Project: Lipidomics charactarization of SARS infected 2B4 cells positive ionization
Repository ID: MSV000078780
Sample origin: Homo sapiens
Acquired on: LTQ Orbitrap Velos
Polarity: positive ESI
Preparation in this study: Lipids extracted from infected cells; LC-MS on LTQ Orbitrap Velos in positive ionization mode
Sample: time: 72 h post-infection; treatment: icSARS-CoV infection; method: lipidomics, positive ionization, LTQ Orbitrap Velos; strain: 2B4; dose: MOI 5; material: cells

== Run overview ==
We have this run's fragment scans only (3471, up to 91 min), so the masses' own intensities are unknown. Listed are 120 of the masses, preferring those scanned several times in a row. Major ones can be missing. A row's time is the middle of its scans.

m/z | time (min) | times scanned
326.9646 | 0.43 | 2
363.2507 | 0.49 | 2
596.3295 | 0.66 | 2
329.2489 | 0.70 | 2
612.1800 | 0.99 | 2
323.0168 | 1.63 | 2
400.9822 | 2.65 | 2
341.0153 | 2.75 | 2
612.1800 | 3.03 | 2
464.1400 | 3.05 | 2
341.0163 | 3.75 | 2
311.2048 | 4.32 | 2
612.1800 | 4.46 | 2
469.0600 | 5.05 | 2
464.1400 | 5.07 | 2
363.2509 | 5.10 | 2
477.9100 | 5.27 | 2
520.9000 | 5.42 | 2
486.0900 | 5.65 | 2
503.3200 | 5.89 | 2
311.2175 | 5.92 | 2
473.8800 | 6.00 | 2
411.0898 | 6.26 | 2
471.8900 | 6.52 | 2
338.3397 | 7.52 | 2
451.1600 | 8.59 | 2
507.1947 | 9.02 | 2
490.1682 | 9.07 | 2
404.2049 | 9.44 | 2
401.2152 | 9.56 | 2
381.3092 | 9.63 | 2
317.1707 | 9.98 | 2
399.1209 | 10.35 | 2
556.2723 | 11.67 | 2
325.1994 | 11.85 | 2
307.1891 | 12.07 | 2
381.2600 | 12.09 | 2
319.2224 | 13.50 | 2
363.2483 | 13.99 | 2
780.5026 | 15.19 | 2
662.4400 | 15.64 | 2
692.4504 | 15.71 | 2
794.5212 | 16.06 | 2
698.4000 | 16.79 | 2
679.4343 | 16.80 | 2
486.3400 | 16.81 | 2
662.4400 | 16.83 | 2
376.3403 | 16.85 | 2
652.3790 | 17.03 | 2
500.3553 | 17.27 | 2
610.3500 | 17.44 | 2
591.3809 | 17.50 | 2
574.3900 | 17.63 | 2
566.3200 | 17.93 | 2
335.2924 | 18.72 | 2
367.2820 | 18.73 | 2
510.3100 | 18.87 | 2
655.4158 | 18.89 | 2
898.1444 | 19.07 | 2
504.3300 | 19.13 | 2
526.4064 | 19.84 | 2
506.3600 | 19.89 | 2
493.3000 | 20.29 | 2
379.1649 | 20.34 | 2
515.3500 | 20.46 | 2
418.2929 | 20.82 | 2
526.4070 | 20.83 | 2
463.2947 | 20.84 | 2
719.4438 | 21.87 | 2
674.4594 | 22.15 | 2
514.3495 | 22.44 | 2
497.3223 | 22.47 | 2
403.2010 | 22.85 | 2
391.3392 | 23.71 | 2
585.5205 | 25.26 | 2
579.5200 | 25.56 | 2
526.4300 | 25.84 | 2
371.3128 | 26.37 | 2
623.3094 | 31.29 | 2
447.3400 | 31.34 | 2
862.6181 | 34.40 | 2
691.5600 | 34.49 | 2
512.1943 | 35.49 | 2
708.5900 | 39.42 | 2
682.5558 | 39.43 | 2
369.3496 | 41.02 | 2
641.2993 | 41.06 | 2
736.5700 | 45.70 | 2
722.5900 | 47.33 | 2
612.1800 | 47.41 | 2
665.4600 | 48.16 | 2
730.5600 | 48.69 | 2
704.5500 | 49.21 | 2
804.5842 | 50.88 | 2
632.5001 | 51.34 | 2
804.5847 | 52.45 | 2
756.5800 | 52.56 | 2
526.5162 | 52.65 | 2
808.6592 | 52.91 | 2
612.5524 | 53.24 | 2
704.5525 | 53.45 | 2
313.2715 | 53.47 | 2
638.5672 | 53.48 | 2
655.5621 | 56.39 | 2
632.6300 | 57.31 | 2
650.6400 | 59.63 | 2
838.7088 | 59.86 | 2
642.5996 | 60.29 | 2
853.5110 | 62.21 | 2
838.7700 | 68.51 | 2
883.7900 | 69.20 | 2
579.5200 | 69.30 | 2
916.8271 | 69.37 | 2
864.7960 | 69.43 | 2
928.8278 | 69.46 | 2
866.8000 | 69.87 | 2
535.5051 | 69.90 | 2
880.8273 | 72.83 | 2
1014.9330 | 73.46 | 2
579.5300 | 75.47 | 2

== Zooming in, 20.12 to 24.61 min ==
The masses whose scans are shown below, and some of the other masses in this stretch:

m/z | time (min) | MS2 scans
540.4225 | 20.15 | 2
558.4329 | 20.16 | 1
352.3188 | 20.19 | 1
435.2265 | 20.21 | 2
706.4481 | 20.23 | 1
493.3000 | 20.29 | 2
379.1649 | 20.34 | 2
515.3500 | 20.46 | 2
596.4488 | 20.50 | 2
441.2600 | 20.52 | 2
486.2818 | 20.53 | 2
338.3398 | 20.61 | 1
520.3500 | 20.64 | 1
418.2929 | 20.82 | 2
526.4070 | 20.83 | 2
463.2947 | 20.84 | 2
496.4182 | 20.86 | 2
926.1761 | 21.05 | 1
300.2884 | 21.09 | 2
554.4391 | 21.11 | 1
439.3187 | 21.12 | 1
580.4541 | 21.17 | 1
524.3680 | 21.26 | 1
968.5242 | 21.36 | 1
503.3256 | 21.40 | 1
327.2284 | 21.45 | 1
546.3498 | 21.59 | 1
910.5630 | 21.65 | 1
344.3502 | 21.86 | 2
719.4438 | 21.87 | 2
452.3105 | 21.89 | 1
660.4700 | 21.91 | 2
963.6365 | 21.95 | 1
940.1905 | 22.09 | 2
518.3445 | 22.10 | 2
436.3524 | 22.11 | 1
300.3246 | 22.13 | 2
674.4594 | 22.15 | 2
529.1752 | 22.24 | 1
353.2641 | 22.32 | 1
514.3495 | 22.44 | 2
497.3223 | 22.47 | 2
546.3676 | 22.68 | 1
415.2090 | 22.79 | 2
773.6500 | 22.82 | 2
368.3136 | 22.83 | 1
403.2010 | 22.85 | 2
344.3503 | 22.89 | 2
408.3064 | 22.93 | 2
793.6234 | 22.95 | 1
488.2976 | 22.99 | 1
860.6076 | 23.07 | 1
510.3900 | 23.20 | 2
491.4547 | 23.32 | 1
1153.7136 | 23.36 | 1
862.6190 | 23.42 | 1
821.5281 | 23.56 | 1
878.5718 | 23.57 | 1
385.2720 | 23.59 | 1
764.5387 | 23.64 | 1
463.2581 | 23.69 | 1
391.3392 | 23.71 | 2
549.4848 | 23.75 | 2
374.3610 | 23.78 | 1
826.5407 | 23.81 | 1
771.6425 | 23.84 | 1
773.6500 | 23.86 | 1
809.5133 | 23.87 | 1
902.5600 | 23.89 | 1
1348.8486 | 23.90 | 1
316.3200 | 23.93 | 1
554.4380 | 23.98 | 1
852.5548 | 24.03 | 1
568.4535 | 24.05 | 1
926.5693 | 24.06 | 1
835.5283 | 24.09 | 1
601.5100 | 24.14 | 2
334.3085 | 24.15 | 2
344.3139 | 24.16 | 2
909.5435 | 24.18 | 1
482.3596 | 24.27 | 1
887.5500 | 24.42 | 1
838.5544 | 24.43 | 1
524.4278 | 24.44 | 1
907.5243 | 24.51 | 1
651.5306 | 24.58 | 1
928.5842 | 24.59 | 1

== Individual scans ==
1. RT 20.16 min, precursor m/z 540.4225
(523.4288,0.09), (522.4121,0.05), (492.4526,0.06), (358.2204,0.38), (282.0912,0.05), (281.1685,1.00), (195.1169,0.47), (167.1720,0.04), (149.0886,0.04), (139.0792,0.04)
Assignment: Tentative composition C31H58NO6+.

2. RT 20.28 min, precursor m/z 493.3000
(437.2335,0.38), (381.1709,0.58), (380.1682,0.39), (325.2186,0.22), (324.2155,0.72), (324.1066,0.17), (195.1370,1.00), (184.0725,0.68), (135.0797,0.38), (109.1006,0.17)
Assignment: Small ions: 135.0797 C9H11O+, 109.1006 C8H13+. No formula scored well. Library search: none.

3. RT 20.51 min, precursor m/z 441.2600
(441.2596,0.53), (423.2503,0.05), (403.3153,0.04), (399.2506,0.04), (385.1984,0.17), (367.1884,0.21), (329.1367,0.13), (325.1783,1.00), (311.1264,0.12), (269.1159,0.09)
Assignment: Ion formula C27H37O5+; adduct and structure open.
Assigned peaks:
- 269.1159 C17H17O3+
- 311.1264 C19H19O4+
- 325.1783 C21H25O3+
- 329.1367 C19H21O5+
- 367.1884 C23H27O4+
- 385.1984 C23H29O5+
- 423.2503 C27H35O4+
- 441.2596 precursor

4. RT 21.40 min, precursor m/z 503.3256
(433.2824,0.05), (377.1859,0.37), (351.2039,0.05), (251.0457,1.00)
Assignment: Tentative composition C30H48O4P+.
Assigned peaks:
- 251.0457 C12H12O4P+
- 377.1859 C21H30O4P+
- 433.2824 C26H42O3P+
Possible structures for C30H47O4P [M+H]+ (probability):
- bis(4-nonylphenyl) hydrogen phosphate, CCCCCCCCCc1ccc(OP(=O)(O)Oc2ccc(CCCCCCCCC)cc2)cc1 0.46
- dinonyl (2-phenylphenyl) phosphate, CCCCCCCCCOP(=O)(OCCCCCCCCC)Oc1ccccc1-c1ccccc1 0.12
- bis[4-(6-methyloctan-3-yl)phenyl] hydrogen phosphate, CCC(C)CCC(CC)c1ccc(OP(=O)(O)Oc2ccc(C(CC)CCC(C)CC)cc2)cc1 0.06
- octadecyl diphenyl phosphate, CCCCCCCCCCCCCCCCCCOP(=O)(Oc1ccccc1)Oc1ccccc1 0.04
- not listed 0.32

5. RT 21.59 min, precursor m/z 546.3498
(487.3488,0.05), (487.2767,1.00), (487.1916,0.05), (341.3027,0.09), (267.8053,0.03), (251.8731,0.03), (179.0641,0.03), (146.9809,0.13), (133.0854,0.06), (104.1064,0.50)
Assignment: Tentatively the lipid LPC 18:0 (C26H54NO7P, [M+Na]+).
Assigned peaks:
- 104.1064 C5H14NO+
- 146.9809 C2H5NaO4P+
- 341.3027 C21H41O3+
- 487.2767 C23H45NaO7P+
- 487.3488 C25H53NaO5P+

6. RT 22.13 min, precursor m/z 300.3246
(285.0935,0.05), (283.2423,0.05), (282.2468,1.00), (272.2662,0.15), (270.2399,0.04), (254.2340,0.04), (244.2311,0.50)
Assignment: Ion formula C19H42NO+; adduct and structure open. This scan alone may not settle the call.

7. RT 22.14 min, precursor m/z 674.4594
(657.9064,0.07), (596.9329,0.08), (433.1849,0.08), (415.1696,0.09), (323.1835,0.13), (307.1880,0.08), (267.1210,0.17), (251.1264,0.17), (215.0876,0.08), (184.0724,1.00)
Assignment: Tentative formulas, best first: C39H64NO8+ 0.55. If right, neutral C39H63NO8, [M+H]+. If C39H64NO8+: assigned ions: 433.1849 C23H29O8+, 323.1835 C18H27O5+, 307.1880 C18H27O4+, 267.1210 C14H19O5+, 251.1264 C14H19O4+. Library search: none.

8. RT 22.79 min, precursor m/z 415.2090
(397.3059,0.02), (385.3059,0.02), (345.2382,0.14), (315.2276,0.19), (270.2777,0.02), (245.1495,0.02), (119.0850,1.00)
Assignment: Tentative composition C24H31O6+.
Assigned peaks:
- 119.0850 C9H11+
Possible structures for C24H30O6 [M+H]+ (probability):
- Dimethyldibenzylidene sorbitol, Cc1ccc(C2OC3COC(c4ccc(C)c(C)c4)OC3C(C(O)CO)O2)cc1C 0.20
- CCc1ccc(C2OC3COC(c4ccc(CC)cc4)OC3C(C(O)CO)O2)cc1 0.09
- not listed 0.71

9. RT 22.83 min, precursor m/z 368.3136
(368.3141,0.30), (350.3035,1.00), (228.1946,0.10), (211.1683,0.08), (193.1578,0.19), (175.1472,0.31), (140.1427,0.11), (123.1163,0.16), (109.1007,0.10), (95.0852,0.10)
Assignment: Ion formula C22H42NO3+; adduct and structure open.
Assigned peaks:
- 95.0852 C7H11+
- 109.1007 C8H13+
- 123.1163 C9H15+
- 140.1427 C9H18N+
- 175.1472 C13H19+
- 193.1578 C13H21O+
- 211.1683 C13H23O2+
- 228.1946 C13H26NO2+
- 350.3035 C22H40NO2+
- 368.3141 precursor

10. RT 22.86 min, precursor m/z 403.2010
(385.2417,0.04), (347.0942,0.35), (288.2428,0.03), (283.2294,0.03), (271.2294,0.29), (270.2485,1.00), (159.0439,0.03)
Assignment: Tentative composition C23H32O4P+. This scan alone may not settle the call. Much of the strong signal is not assigned to this ion.

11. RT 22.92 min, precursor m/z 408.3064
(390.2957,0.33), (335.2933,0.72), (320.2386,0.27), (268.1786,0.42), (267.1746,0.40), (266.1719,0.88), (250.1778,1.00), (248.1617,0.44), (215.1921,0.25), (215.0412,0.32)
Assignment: Mass differences fit H2O to 390.2957. No formula scored well. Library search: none.

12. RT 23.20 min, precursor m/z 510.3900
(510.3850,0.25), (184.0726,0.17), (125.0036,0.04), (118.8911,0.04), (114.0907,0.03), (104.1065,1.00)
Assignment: Likely the lipid LPC O-18:0 (C26H56NO6P, [M+H]+).
Assigned peaks:
- 104.1065 C5H14NO+
- 184.0726 C5H15NO4P+
- 510.3850 precursor

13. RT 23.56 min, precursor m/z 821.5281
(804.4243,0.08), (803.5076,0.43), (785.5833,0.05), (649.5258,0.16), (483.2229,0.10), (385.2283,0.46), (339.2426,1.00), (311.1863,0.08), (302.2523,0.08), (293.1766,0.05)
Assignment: C46H78O10P+; most likely C46H77O10P as [M+H]+. No structure assigned. This scan alone may not settle the call.
Assigned peaks:
- 649.5258 C40H74O4P+

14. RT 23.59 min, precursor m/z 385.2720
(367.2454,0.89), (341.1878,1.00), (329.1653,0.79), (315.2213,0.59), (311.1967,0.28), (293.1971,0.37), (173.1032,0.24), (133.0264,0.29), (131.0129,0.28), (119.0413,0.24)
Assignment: Tentative composition C25H37O3+. This scan alone may not settle the call. Much of the strong signal is not assigned to this ion.

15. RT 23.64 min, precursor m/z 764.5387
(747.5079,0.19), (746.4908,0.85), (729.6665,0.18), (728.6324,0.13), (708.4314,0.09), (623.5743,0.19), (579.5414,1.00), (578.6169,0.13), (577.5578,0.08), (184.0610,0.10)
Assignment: Tentative composition C40H79NO10P+.

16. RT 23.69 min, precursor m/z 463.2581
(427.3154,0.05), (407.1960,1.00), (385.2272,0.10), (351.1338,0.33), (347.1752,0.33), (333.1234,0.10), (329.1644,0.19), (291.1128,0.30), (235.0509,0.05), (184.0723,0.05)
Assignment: Mass differences fit C4H8 to 407.1960. Tentative formulas, best first: C26H40O5P+ 0.21. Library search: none.

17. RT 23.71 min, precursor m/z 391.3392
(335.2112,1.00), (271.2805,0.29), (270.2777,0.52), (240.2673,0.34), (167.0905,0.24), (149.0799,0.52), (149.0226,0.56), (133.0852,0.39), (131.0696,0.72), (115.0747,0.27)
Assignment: Tentative composition C22H47O5+. This scan alone may not settle the call.

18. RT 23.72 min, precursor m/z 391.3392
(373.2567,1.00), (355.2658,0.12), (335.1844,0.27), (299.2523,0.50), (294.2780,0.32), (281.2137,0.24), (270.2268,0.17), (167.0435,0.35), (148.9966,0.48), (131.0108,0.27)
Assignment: Ion formula C22H47O5+; adduct and structure open. This scan alone may not settle the call. Much of the strong signal is not assigned to this ion.

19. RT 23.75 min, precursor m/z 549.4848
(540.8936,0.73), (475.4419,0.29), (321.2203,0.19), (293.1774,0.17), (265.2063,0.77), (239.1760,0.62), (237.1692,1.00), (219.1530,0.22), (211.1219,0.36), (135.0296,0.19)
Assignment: Ion formula C35H65O4+; adduct and structure open. This scan alone may not settle the call.

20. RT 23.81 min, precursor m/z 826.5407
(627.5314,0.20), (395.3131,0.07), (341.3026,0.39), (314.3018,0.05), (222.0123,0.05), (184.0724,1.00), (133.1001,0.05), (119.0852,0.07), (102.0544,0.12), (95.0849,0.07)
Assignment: Small ions: 119.0852 C9H11+, 102.0544 C4H8NO2+, 95.0849 C7H11+. No formula scored well. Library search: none.

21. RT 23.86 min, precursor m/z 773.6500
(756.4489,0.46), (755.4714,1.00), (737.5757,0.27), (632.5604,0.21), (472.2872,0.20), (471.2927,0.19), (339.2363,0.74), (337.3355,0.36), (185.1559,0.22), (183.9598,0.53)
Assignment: Tentative composition C44H90N2O6P+. This scan alone may not settle the call. Much of the strong signal is not assigned to this ion.

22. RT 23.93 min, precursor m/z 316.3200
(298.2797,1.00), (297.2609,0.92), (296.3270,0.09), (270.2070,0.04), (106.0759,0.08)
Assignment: Tentative composition C19H42NO2+. This scan alone may not settle the call.

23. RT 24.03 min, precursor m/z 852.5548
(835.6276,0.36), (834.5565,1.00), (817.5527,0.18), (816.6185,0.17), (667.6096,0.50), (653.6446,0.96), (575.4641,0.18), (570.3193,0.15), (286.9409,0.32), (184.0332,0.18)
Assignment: Tentative composition C43H83NO13P+. This ion alone may not settle the call.

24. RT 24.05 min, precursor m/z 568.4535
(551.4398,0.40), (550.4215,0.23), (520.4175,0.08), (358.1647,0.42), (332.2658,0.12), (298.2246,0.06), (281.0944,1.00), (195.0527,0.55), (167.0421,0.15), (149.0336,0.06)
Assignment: Tentative composition C33H62NO6+. This scan alone may not settle the call.

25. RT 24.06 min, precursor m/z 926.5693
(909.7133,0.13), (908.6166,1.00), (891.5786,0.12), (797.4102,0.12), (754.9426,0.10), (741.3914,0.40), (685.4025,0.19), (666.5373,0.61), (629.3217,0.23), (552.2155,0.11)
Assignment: Tentative composition C49H85NO13P+.

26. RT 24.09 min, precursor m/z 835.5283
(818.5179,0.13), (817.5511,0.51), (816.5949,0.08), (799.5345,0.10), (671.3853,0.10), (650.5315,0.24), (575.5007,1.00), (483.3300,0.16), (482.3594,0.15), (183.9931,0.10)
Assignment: C43H80O13P+; most likely C43H79O13P as [M+H]+. No structure assigned. Class: Glycerophospholipids.
Assigned peaks:
- 482.3594 C28H50O6+•
- 483.3300 C27H47O7+
- 575.5007 C37H67O4+

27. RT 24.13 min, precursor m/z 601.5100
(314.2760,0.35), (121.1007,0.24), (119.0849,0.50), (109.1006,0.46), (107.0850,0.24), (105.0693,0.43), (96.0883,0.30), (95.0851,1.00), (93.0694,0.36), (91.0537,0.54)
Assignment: Small ions: 121.1007 C9H13+, 119.0849 C9H11+, 109.1006 C8H13+, 107.0850 C8H11+, 105.0693 C8H9+, 95.0851 C7H11+, 93.0694 C7H9+, 91.0537 C7H7+. Often a marker: 91.0537 (benzyl or tropylium); isomers are possible. Tentative formulas, best first: C34H69N2O6+ 0.34. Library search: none.

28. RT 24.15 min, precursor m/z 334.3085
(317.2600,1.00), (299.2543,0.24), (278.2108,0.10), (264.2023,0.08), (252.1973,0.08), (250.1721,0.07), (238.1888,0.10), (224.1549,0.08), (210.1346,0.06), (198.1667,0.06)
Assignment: Ion formula C22H40NO+; adduct and structure open. This scan alone may not settle the call. Much of the strong signal is not assigned to this ion.

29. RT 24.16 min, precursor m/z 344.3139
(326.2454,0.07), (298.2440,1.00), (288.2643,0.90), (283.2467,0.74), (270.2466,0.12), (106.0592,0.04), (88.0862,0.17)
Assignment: Ion formula C20H42NO3+; adduct and structure open. Much of the strong signal is not assigned to this ion.

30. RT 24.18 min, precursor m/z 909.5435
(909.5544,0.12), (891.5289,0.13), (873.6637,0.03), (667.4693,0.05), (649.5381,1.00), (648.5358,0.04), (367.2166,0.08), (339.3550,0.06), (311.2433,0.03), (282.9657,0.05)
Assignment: C49H82O13P+; most likely C49H81O13P as [M+H]+. No structure assigned. This scan alone may not settle the call.
Assigned peaks:
- 649.5381 C40H73O6+
- 667.4693 C38H68O7P+
- 909.5544 precursor

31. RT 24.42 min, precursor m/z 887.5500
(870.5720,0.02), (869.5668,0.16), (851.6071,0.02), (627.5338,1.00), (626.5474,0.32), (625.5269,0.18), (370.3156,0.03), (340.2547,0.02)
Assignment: Tentatively the lipid PI 38:5 (C47H81O13P, [M+H]+). The selected precursor is its M+2 isotope peak.

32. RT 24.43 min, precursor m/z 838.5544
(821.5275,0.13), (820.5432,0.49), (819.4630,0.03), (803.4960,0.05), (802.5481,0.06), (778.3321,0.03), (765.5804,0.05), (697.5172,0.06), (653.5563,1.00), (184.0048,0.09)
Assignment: Likely the lipid PS 40:5 (C46H80NO10P, [M+H]+).
Assigned peaks:
- 820.5432 C46H79NO9P+
- 821.5275 C46H78O10P+

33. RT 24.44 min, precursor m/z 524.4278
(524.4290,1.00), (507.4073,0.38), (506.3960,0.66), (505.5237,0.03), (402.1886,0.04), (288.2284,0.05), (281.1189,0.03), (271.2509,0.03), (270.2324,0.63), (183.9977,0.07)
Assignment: Tentative composition C31H58NO5+. This scan alone may not settle the call.
Assigned peaks:
- 270.2324 C20H30+•
- 506.3960 C31H54O5+•
- 524.4290 precursor

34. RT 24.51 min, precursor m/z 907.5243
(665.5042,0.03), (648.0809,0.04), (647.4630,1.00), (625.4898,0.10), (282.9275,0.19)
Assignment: C47H81NaO13P+; most likely C47H81O13P as [M+Na]+. No structure assigned. This scan alone may not settle the call.

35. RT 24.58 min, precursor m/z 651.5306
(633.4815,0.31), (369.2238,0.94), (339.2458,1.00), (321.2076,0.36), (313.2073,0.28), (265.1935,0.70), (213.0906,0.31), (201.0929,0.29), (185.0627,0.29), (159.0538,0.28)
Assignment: Ion formula C43H71O4+; adduct and structure open. This scan alone may not settle the call. Much of the strong signal is not assigned to this ion.

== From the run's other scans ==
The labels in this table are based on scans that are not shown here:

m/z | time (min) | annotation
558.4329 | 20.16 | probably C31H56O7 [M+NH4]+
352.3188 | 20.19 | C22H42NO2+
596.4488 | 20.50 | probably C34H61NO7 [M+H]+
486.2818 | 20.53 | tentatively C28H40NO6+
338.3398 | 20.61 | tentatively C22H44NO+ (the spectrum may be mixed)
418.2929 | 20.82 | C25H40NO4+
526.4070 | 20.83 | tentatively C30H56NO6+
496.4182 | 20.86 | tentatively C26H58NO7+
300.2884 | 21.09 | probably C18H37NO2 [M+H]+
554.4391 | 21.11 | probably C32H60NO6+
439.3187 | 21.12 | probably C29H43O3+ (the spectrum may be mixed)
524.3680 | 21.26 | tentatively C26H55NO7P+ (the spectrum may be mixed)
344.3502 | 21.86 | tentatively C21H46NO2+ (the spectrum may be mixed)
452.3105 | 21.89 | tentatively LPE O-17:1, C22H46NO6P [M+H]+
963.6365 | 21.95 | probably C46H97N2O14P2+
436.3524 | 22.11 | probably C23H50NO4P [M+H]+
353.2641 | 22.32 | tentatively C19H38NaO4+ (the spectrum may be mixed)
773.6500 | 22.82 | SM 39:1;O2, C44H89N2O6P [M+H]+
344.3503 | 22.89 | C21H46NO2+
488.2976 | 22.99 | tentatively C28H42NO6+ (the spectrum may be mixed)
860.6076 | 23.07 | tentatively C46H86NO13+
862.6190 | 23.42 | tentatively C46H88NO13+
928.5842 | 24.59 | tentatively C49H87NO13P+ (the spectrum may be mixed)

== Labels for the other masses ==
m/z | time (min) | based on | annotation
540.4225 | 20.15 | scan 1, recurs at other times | tentatively C31H58NO6+ (perhaps background, or a peak's tail)
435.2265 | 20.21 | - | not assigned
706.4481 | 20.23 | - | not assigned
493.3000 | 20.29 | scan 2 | not assigned
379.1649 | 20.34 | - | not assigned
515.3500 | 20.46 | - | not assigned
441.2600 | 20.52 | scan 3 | C27H37O5+
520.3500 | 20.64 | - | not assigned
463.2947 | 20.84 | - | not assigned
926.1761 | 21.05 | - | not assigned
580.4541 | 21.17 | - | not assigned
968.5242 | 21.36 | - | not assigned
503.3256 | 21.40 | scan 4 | tentatively C30H48O4P+
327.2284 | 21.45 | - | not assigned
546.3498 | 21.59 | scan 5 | tentatively LPC 18:0, C26H54NO7P [M+Na]+
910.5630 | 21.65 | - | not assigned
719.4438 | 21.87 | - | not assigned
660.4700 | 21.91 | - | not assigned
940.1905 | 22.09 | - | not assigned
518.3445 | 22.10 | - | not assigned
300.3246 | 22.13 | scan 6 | probably C19H42NO+
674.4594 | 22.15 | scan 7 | not assigned
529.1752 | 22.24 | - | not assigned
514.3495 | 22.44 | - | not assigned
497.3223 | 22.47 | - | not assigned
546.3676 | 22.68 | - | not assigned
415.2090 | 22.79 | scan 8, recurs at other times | tentatively C24H31O6+ (perhaps background, or a peak's tail)
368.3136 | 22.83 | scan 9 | C22H42NO3+
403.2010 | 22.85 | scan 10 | tentatively C23H32O4P+ (the spectrum may be mixed)
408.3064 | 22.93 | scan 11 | not assigned
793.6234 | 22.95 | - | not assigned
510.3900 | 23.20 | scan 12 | likely LPC O-18:0, C26H56NO6P [M+H]+
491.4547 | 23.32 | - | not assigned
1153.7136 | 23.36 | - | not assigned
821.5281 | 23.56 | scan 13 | probably C46H77O10P [M+H]+
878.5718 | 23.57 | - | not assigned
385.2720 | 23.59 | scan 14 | tentatively C25H37O3+ (the spectrum may be mixed)
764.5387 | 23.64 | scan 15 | tentatively C40H79NO10P+
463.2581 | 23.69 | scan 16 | not assigned
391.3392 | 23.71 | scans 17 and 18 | tentatively C22H47O5+
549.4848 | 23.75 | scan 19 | probably C35H65O4+
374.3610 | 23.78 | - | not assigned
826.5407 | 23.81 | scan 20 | not assigned
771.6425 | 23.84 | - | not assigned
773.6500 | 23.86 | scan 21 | tentatively C44H90N2O6P+ (the spectrum may be mixed)
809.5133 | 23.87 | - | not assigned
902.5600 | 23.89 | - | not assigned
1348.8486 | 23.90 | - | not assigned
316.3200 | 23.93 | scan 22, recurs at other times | tentatively C19H42NO2+ (perhaps background, or a peak's tail)
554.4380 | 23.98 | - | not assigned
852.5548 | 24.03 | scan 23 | tentatively C43H83NO13P+
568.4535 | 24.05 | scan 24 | tentatively C33H62NO6+
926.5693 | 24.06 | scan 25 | tentatively C49H85NO13P+
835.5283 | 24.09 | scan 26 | probably C43H79O13P [M+H]+
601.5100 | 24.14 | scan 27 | not assigned
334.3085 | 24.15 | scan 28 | probably C22H40NO+ (the spectrum may be mixed)
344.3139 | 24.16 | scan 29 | probably C20H42NO3+ (the spectrum may be mixed)
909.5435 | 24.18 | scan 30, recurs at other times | probably C49H81O13P [M+H]+ (perhaps background, or a peak's tail)
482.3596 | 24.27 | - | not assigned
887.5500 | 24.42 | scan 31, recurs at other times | perhaps an isotope peak of C47H82O13P+ (perhaps background, or a peak's tail)
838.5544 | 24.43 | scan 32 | likely PS 40:5, C46H80NO10P [M+H]+
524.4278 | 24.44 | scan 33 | tentatively C31H58NO5+
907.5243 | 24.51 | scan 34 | probably C47H81O13P [M+Na]+
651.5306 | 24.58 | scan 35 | probably C43H71O4+ (the spectrum may be mixed)